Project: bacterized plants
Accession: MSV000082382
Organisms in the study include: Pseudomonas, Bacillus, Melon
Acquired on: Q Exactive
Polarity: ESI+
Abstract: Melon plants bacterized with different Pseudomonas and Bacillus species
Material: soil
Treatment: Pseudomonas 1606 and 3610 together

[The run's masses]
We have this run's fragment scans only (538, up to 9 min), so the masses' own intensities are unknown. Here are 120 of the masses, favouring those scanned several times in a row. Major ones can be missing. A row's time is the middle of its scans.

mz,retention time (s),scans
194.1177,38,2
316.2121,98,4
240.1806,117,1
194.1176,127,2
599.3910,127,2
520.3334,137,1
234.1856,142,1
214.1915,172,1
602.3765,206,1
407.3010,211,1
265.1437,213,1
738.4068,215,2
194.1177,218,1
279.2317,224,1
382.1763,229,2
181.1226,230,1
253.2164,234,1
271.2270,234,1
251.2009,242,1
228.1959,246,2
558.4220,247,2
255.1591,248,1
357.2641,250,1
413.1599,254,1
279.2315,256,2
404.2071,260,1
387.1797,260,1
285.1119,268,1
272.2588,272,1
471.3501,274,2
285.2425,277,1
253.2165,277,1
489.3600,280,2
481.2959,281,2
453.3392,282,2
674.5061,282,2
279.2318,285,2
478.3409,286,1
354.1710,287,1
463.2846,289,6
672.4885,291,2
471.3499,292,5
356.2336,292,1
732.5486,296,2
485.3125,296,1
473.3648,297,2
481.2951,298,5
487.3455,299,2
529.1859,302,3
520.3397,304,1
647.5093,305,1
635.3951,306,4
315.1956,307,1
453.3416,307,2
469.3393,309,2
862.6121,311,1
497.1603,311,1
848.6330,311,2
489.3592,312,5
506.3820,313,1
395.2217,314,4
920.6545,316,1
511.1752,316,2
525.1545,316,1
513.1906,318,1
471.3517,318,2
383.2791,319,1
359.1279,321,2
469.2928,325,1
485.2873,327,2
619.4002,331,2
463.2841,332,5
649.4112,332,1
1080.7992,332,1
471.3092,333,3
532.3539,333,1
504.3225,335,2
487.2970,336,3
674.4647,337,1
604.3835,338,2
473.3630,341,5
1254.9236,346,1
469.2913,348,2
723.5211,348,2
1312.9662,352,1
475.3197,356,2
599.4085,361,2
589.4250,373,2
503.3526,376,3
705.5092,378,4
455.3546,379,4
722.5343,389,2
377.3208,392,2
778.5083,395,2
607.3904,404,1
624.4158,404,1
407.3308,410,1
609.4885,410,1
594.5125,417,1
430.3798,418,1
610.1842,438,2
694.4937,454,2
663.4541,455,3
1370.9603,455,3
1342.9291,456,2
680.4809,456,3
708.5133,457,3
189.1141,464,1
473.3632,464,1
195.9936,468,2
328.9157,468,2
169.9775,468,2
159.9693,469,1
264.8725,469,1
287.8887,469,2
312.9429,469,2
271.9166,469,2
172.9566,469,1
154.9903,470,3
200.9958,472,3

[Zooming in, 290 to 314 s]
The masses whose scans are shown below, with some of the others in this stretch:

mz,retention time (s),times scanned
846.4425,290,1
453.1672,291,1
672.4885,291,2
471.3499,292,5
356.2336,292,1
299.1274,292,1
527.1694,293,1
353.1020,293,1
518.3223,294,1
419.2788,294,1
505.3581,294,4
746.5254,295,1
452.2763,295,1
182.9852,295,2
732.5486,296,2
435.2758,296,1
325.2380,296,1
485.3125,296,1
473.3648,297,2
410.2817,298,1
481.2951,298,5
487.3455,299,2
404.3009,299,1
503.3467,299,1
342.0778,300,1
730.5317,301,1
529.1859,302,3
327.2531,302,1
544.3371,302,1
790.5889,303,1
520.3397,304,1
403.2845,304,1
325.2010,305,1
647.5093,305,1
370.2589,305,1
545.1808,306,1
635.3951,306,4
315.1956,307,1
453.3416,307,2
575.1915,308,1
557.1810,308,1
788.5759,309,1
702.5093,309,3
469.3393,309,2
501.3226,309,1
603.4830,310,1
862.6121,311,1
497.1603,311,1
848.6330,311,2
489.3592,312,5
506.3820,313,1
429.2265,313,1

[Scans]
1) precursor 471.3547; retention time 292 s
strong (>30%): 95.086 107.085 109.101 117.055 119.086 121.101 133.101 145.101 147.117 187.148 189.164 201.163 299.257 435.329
Tentative formulas, best first: C24H47N4O5+ 0.46. Small ions: 147.117 C11H15+, 145.101 C11H13+, 133.101 C10H13+, 119.086 C9H11+, 117.055 C5H9O3+, 109.101 C8H13+, 107.085 C8H11+, 95.086 C7H11+.

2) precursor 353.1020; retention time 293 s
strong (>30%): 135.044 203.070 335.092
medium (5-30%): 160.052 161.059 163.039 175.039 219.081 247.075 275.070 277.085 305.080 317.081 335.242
Ion formula C20H17O6+; adduct and structure open. Confidence 1.00.
Fragment ions: 335.092: C20H15O5+ loss of H2O; 317.081: C20H13O4+ loss of 2 H2O; 305.080: C19H13O4+ loss of CH4O2; 277.085: C18H13O3+ loss of C2H4O3; 275.070: C18H11O3+ loss of C2H6O3; 247.075: C17H11O2+ loss of C3H6O4; 219.081: C16H11O+ loss of C4H6O5; 203.070: C12H11O3+ loss of C8H6O3; 175.039: C10H7O3+ loss of C10H10O3; 163.039: C9H7O3+ loss of C11H10O3; 161.059: C10H9O2+ loss of C10H8O4; 160.052: C10H8O2+•; 135.044: C8H7O2+

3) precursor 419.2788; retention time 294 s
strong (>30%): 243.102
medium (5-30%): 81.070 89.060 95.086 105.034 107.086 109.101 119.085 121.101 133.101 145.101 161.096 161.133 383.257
Losses from the precursor: 2 H2O to 383.257. Small ions: 161.133 C12H17+, 145.101 C11H13+, 133.101 C10H13+, 119.085 C9H11+, 109.101 C8H13+, 107.086 C8H11+, 95.086 C7H11+, 89.060 C4H9O2+, 81.070 C6H9+.

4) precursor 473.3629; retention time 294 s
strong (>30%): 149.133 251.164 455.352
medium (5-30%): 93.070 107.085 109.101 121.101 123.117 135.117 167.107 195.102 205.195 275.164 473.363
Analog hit: Asiatic Acid | CC1CCC2(C(=O)O)CCC3(C)C(=CCC4C5(C)CC(O)C(O)C(C)(CO)C5CCC43C)C2C1C | [M+H-H2O]+ | delta +2.0157 | +H2. Ion formula C30H49O4+. The formula is firmer than the structure.
Fragment ions: 473.363: C30H49O4+ precursor; 455.352: C30H47O3+ loss of H2O; 251.164: C15H23O3+; 205.195: C15H25+; 195.102: C11H15O3+; 167.107: C10H15O2+; 149.133: C11H17+; 135.117: C10H15+; 123.117: C9H15+; 109.101: C8H13+; 107.085: C8H11+; 93.070: C7H9+

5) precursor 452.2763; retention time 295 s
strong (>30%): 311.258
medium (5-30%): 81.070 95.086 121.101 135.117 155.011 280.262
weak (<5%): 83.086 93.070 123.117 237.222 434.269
Level 3: LPE 16:1 | C21H42NO7P | [M+H]+.
Fragment ions: 434.269: C21H41NO6P+ loss of H2O; 311.258: C19H35O3+ loss of C2H8NO4P; 280.262: C18H34NO+ loss of C3H9O6P; 237.222: C16H29O+; 155.011: C3H8O5P+; 135.117: C10H15+; 123.117: C9H15+; 95.086: C7H11+; 93.070: C7H9+; 83.086: C6H11+; 81.070: C6H9+

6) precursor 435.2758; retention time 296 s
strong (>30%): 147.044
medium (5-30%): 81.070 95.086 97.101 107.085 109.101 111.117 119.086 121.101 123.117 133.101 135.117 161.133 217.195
Ion C25H39O6+, likely [M+H]+ of C25H38O6; structure open. Confidence 0.94.
Fragment ions: 217.195: C16H25+; 161.133: C12H17+; 147.044: C9H7O2+; 135.117: C10H15+; 133.101: C10H13+; 123.117: C9H15+; 119.086: C9H11+; 111.117: C8H15+; 109.101: C8H13+; 107.085: C8H11+; 97.101: C7H13+; 95.086: C7H11+; 81.070: C6H9+

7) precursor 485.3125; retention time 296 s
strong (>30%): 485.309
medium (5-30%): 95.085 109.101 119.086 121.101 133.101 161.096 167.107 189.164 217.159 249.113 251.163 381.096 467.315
Best ion formula, uncertain: C26H45O8+. Confidence 0.55.
Fragment ions: 485.309: C26H45O8+ precursor; 251.163: C15H23O3+; 249.113: C14H17O4+; 217.159: C15H21O+; 189.164: C14H21+; 167.107: C10H15O2+; 161.096: C11H13O+; 133.101: C10H13+; 119.086: C9H11+; 109.101: C8H13+; 95.085: C7H11+

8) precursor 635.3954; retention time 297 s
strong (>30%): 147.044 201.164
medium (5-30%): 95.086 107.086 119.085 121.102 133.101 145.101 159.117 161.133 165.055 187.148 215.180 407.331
Ion C39H55O7+, likely [M+H]+ of C39H54O7; structure open. Confidence 0.98.
Possible structures for C39H54O7 [M+H]+ (probability): 3-O-trans-p-coumaroyltormentic acid, CC1CCC2(C(=O)O)CCC3(C)C(=CCC4C5(C)CC(O)C(OC(=O)C=Cc6ccc(O)cc6)C(C)(C)C5CCC43C)C2C1(C)O: 17%; 3-O-Coumaroylarjunolic acid, CC1(C)CCC2(C(=O)O)CCC3(C)C(=CCC4C5(C)CC(O)C(OC(=O)C=Cc6ccc(O)cc6)C(C)(CO)C5CCC43C)C2C1: 4%; CC1(C)CCC2(C(=O)O)CCC3(C)C(=CCC4C5(C)CC(O)C(O)C(C)(COC(=O)C=Cc6ccc(O)cc6)C5CCC43C)C2C1: 4%; 3-O-Coumaroylasiatic acid, CC1CCC2(C(=O)O)CCC3(C)C(=CCC4C5(C)CC(O)C(OC(=O)C=Cc6ccc(O)cc6)C(C)(CO)C5CCC43C)C2C1C: 3%; something else: 72%
Fragment ions: 407.331: C29H43O+; 215.180: C16H23+; 201.164: C15H21+; 187.148: C14H19+; 165.055: C9H9O3+; 161.133: C12H17+; 159.117: C12H15+; 147.044: C9H7O2+; 145.101: C11H13+; 133.101: C10H13+; 119.085: C9H11+; 107.086: C8H11+; 95.086: C7H11+

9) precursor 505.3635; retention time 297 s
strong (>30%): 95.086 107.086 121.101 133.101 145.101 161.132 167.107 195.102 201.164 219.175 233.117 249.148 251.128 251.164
Tentative formulas, best first: C29H49N2O5+ 0.34. Small ions: 161.132 C12H17+, 145.101 C11H13+, 133.101 C10H13+, 107.086 C8H11+, 95.086 C7H11+.

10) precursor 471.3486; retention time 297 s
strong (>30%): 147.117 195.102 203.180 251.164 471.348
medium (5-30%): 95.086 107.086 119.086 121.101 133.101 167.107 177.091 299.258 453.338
Ion formula C30H47O4+; adduct and structure open. Confidence 1.00.
Fragment ions: 471.348: C30H47O4+ precursor; 453.338: C30H45O3+ loss of H2O; 299.258: C18H35O3+ loss of C12H12O; 251.164: C15H23O3+; 203.180: C15H23+; 195.102: C11H15O3+; 177.091: C11H13O2+; 167.107: C10H15O2+; 147.117: C11H15+; 133.101: C10H13+; 119.086: C9H11+; 107.086: C8H11+; 95.086: C7H11+

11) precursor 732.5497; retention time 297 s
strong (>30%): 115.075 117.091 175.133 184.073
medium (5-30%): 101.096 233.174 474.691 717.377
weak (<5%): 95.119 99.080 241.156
Tentative formulas, best first: C40H79NO8P+ 0.28.

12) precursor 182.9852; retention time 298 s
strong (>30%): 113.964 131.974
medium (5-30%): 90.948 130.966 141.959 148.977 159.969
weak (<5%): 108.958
Reads as iron adduct ion (FeC5H7N2O2+). Confidence 0.91.

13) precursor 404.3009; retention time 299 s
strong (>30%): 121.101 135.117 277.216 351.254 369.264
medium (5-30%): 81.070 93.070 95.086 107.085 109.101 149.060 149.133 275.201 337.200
Ion C21H42NO6+, likely [M+NH4]+ of C21H38O6; structure open. Confidence 0.95.
Fragment ions: 369.264: C21H37O5+ loss of H2O + NH3; 351.254: C21H35O4+ loss of 2 H2O + NH3; 277.216: C18H29O2+; 275.201: C18H27O2+; 149.133: C11H17+; 149.060: C9H9O2+; 135.117: C10H15+; 109.101: C8H13+; 107.085: C8H11+; 95.086: C7H11+; 93.070: C7H9+; 81.070: C6H9+

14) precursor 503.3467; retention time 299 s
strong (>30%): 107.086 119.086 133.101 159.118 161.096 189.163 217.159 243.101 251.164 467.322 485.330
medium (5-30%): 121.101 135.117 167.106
Tentative formulas, best first: C29H47N2O5+ 0.13. Small ions: 159.118 C12H15+, 135.117 C10H15+, 133.101 C10H13+, 119.086 C9H11+, 107.086 C8H11+.

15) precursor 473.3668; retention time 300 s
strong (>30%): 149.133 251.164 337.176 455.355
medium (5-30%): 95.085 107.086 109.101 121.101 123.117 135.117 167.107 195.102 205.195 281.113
Ion C30H49O4+, likely [M+H]+ of C30H48O4; structure open. Confidence 0.83.
Fragment ions: 455.355: C30H47O3+ loss of H2O; 251.164: C15H23O3+; 205.195: C15H25+; 195.102: C11H15O3+; 167.107: C10H15O2+; 149.133: C11H17+; 135.117: C10H15+; 123.117: C9H15+; 109.101: C8H13+; 107.086: C8H11+; 95.085: C7H11+

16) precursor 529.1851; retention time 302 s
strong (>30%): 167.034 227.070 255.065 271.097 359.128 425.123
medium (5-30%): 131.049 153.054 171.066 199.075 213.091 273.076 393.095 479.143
Ion C31H29O8+, likely [M+H]+ of C31H28O8; structure open. Confidence 0.95.
Fragment ions: 425.123: C23H21O8+ loss of C8H8; 393.095: C22H17O7+ loss of C9H12O; 359.128: C23H19O4+ loss of C8H10O4; 273.076: C15H13O5+; 271.097: C16H15O4+; 255.065: C15H11O4+; 227.070: C14H11O3+; 213.091: C14H13O2+; 199.075: C13H11O2+; 171.066: C8H11O4+; 167.034: C8H7O4+; 153.054: C8H9O3+; 131.049: C9H7O+

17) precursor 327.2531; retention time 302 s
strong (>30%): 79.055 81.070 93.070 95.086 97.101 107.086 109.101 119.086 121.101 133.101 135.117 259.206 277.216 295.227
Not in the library, but it fragments like methyl (2E,6E,10R)-10,11-dihydroxy-3,7,11-trimethyldodeca-2,6-dienoate (COC(=O)C=C(C)CCC=C(C)CCC(O)C(C)(C)O) offset by +42.0470 = +C3H6. Ion C19H35O4+, neutral C19H34O4. The scaffold is a hypothesis.
Fragment ions: 295.227: C18H31O3+ loss of CH4O; 277.216: C18H29O2+; 259.206: C18H27O+; 135.117: C10H15+ loss of C9H20O4; 133.101: C10H13+; 119.086: C9H11+; 109.101: C8H13+; 107.086: C8H11+; 97.101: C7H13+; 95.086: C7H11+; 93.070: C7H9+; 81.070: C6H9+; 79.055: C6H7+

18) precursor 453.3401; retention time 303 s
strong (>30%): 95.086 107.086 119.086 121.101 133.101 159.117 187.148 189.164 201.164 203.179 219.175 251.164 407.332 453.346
Tentative formulas, best first: C27H49O3S+ 0.54. Assuming C27H49O3S+: assigned ions: 407.332 C26H47OS+, 251.164 C15H23O3+, 219.175 C15H23O+, 203.179 C15H23+, 201.164 C15H21+, 189.164 C14H21+, 187.148 C14H19+, 159.117 C12H15+, 133.101 C10H13+, 119.086 C9H11+, 107.086 C8H11+, 95.086 C7H11+.

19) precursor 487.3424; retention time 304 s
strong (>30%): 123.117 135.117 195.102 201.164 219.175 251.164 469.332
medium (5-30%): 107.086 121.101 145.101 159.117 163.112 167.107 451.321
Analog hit: Asiatic Acid | CC1CCC2(C(=O)O)CCC3(C)C(=CCC4C5(C)CC(O)C(O)C(C)(CO)C5CCC43C)C2C1C | [M+H-H2O]+ | delta +15.9949 | +O. Ion formula C30H47O5+. Treat the relationship as a lead only.
Fragment ions: 469.332: C30H45O4+ loss of H2O; 251.164: C15H23O3+; 219.175: C15H23O+; 201.164: C15H21+; 195.102: C11H15O3+; 167.107: C10H15O2+; 163.112: C11H15O+; 159.117: C12H15+; 145.101: C11H13+; 135.117: C10H15+; 123.117: C9H15+; 107.086: C8H11+

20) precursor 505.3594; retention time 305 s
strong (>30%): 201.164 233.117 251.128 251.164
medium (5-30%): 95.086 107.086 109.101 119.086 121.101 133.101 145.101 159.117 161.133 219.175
Small ions: 161.133 C12H17+, 159.117 C12H15+, 145.101 C11H13+, 133.101 C10H13+, 119.086 C9H11+, 109.101 C8H13+, 107.086 C8H11+, 95.086 C7H11+.

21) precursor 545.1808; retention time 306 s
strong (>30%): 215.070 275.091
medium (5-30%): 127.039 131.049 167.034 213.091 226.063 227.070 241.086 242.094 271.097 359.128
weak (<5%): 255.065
Ion C31H29O9+, likely [M+H]+ of C31H28O9; structure open. Confidence 0.94.
Fragment ions: 359.128: C23H19O4+ loss of C8H10O5; 275.091: C15H15O5+; 271.097: C16H15O4+; 255.065: C15H11O4+; 242.094: C15H14O3+•; 241.086: C15H13O3+; 227.070: C14H11O3+; 215.070: C13H11O3+; 213.091: C14H13O2+; 167.034: C8H7O4+; 131.049: C9H7O+; 127.039: C6H7O3+

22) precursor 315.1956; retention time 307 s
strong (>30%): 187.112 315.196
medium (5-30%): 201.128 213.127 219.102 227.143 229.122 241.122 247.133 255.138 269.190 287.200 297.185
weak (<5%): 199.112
Ion formula C20H27O3+; adduct and structure open. Confidence 1.00.
Fragment ions: 315.196: C20H27O3+ precursor; 297.185: C20H25O2+ loss of H2O; 287.200: C19H27O2+ loss of CO; 269.190: C19H25O+ loss of CH2O2; 255.138: C17H19O2+ loss of C3H8O; 247.133: C15H19O3+ loss of C5H8; 241.122: C16H17O2+ loss of C4H10O; 229.122: C15H17O2+ loss of C5H10O; 227.143: C16H19O+ loss of C4H8O2; 219.102: C13H15O3+ loss of C7H12; 213.127: C15H17O+ loss of C5H10O2; 201.128: C14H17O+ loss of C6H10O2; 199.112: C14H15O+ loss of C6H12O2; 187.112: C13H15O+ loss of C7H12O2

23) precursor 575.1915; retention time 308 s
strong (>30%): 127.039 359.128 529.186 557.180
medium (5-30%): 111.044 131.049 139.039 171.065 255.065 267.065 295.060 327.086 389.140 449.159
Best ion formula, uncertain: C32H31O10+. Confidence 0.80.
Fragment ions: 557.180: C32H29O9+ loss of H2O; 529.186: C31H29O8+ loss of CH2O2; 449.159: C26H25O7+ loss of C6H6O3; 389.140: C24H21O5+ loss of C8H10O5; 359.128: C23H19O4+; 327.086: C18H15O6+; 295.060: C17H11O5+; 267.065: C16H11O4+; 255.065: C15H11O4+; 171.065: C8H11O4+; 139.039: C7H7O3+; 131.049: C9H7O+; 127.039: C6H7O3+; 111.044: C6H7O2+

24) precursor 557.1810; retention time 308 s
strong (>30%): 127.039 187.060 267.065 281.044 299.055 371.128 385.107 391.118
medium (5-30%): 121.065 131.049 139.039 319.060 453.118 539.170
Best ion formula, uncertain: C32H29O9+. Confidence 0.55.
Fragment ions: 539.170: C32H27O8+ loss of H2O; 453.118: C24H21O9+ loss of C8H8; 391.118: C23H19O6+ loss of C9H10O3; 385.107: C24H17O5+ loss of C8H12O4; 371.128: C24H19O4+ loss of C8H10O5; 319.060: C19H11O5+; 299.055: C16H11O6+; 281.044: C16H9O5+; 267.065: C16H11O4+; 187.060: C8H11O5+; 139.039: C7H7O3+; 131.049: C9H7O+; 127.039: C6H7O3+; 121.065: C8H9O+

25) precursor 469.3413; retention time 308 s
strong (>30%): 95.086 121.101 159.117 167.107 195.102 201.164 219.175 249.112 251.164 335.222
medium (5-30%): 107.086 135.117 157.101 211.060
Small ions: 159.117 C12H15+, 157.101 C12H13+, 135.117 C10H15+, 107.086 C8H11+, 95.086 C7H11+.

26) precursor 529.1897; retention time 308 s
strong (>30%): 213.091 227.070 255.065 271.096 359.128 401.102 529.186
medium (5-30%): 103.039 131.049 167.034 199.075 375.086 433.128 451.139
Best ion formula, uncertain: C31H29O8+. A better scan would help confirm this. Confidence 0.58.
Fragment ions: 529.186: C31H29O8+ precursor; 451.139: C25H23O8+ loss of C6H6; 433.128: C25H21O7+ loss of C6H8O; 401.102: C24H17O6+ loss of C7H12O2; 375.086: C22H15O6+ loss of C9H14O2; 359.128: C23H19O4+ loss of C8H10O4; 271.096: C16H15O4+; 255.065: C15H11O4+; 227.070: C14H11O3+; 213.091: C14H13O2+; 199.075: C13H11O2+; 167.034: C8H7O4+; 131.049: C9H7O+; 103.039: C4H7O3+

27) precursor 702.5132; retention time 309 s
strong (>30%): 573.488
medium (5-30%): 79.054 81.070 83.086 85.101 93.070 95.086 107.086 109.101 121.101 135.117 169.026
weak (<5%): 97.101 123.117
Tentatively CCC=CCC=CCC=CCCCCCCCC(=O)OC(COC(=O)CCCCCCCCCCCCCCC)COP(=O)(O)OC or a related isomer (C38H69O8P, [M+NH4]+). Confidence 0.62.
Fragment ions: 573.488: C37H65O4+; 169.026: C4H10O5P+; 135.117: C10H15+; 123.117: C9H15+; 109.101: C8H13+; 107.086: C8H11+; 97.101: C7H13+; 95.086: C7H11+; 93.070: C7H9+; 85.101: C6H13+; 83.086: C6H11+; 81.070: C6H9+; 79.054: C6H7+

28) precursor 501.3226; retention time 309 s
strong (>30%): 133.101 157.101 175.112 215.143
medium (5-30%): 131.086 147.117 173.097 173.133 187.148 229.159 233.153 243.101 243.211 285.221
Ion formula C30H45O6+; adduct and structure open. Confidence 0.99.
Fragment ions: 285.221: C20H29O+; 243.211: C18H27+; 243.101: C15H15O3+; 233.153: C15H21O2+; 229.159: C16H21O+; 215.143: C15H19O+; 187.148: C14H19+; 175.112: C12H15O+; 173.133: C13H17+; 173.097: C12H13O+; 157.101: C12H13+; 147.117: C11H15+; 133.101: C10H13+; 131.086: C10H11+

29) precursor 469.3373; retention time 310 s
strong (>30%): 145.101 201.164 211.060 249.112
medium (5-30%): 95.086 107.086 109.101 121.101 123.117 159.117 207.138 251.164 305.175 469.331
Tentative formulas, best first: C23H49O9+ 0.27. Small ions: 159.117 C12H15+, 145.101 C11H13+, 123.117 C9H15+, 109.101 C8H13+, 107.086 C8H11+, 95.086 C7H11+.

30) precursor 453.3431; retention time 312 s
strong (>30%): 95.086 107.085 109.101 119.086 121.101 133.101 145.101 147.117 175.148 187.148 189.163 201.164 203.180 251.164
Best ion formula, uncertain: C24H45N4O4+. The call may need more than this one scan. Confidence 0.59.
Possible structures for C24H44N4O4 [M+H]+ (probability): O=C1CCCCCNC(=O)CCCCCNC(=O)CCCCCNC(=O)CCCCCN1: 24%; something else: 76%
Fragment ions: 251.164: C15H23O3+; 203.180: C15H23+; 201.164: C15H21+; 189.163: C14H21+; 187.148: C14H19+; 175.148: C13H19+; 147.117: C11H15+; 145.101: C11H13+; 133.101: C10H13+; 119.086: C9H11+; 109.101: C8H13+; 107.085: C8H11+; 95.086: C7H11+

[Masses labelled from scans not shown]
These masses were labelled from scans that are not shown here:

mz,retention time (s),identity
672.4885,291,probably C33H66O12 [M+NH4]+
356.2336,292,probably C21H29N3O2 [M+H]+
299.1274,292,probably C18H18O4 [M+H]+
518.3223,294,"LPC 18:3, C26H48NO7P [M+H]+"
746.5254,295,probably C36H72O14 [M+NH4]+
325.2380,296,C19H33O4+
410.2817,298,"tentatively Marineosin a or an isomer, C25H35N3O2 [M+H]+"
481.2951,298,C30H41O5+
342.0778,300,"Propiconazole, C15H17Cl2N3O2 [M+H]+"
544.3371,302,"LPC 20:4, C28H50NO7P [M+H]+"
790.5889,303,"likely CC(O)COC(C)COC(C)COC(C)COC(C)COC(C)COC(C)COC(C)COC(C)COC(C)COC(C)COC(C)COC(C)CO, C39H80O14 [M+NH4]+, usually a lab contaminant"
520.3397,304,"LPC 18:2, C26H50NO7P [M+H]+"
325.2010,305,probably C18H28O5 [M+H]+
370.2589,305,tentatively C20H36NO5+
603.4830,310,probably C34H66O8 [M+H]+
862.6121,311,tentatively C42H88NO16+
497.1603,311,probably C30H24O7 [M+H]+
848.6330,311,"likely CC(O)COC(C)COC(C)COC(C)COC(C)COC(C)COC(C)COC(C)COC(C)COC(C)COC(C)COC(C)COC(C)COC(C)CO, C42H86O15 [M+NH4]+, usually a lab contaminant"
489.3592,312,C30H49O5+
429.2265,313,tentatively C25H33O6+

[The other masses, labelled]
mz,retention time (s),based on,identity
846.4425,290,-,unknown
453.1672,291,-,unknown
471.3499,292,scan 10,C30H47O4+
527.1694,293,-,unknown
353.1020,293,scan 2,C20H17O6+
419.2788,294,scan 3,unknown
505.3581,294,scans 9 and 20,unknown
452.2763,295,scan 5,"LPE 16:1, C21H42NO7P [M+H]+"
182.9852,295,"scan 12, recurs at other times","probably an iron adduct ion (perhaps background, or a peak's tail)"
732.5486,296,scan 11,unknown
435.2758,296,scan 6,probably C25H38O6 [M+H]+
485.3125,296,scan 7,tentatively C26H45O8+
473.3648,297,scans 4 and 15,probably C30H48O4 [M+H]+
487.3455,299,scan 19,C30H47O5+
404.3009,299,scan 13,probably C21H38O6 [M+NH4]+
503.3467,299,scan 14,unknown
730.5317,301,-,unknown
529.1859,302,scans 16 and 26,probably C31H28O8 [M+H]+
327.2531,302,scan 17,C19H35O4+
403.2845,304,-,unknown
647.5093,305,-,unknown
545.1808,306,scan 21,probably C31H28O9 [M+H]+
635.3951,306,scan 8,probably C39H54O7 [M+H]+
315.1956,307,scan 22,C20H27O3+
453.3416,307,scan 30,tentatively C24H45N4O4+
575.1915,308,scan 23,tentatively C32H31O10+
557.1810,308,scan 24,tentatively C32H29O9+
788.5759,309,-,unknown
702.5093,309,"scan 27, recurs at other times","tentatively CCC=CCC=CCC=CCCCCCCCC(=O)OC(COC(=O)CCCCCCCCCCCCCCC)COP(=O)(O)OC or an isomer, C38H69O8P [M+NH4]+ (perhaps background, or a peak's tail)"
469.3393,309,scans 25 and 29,unknown
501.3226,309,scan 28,C30H45O6+
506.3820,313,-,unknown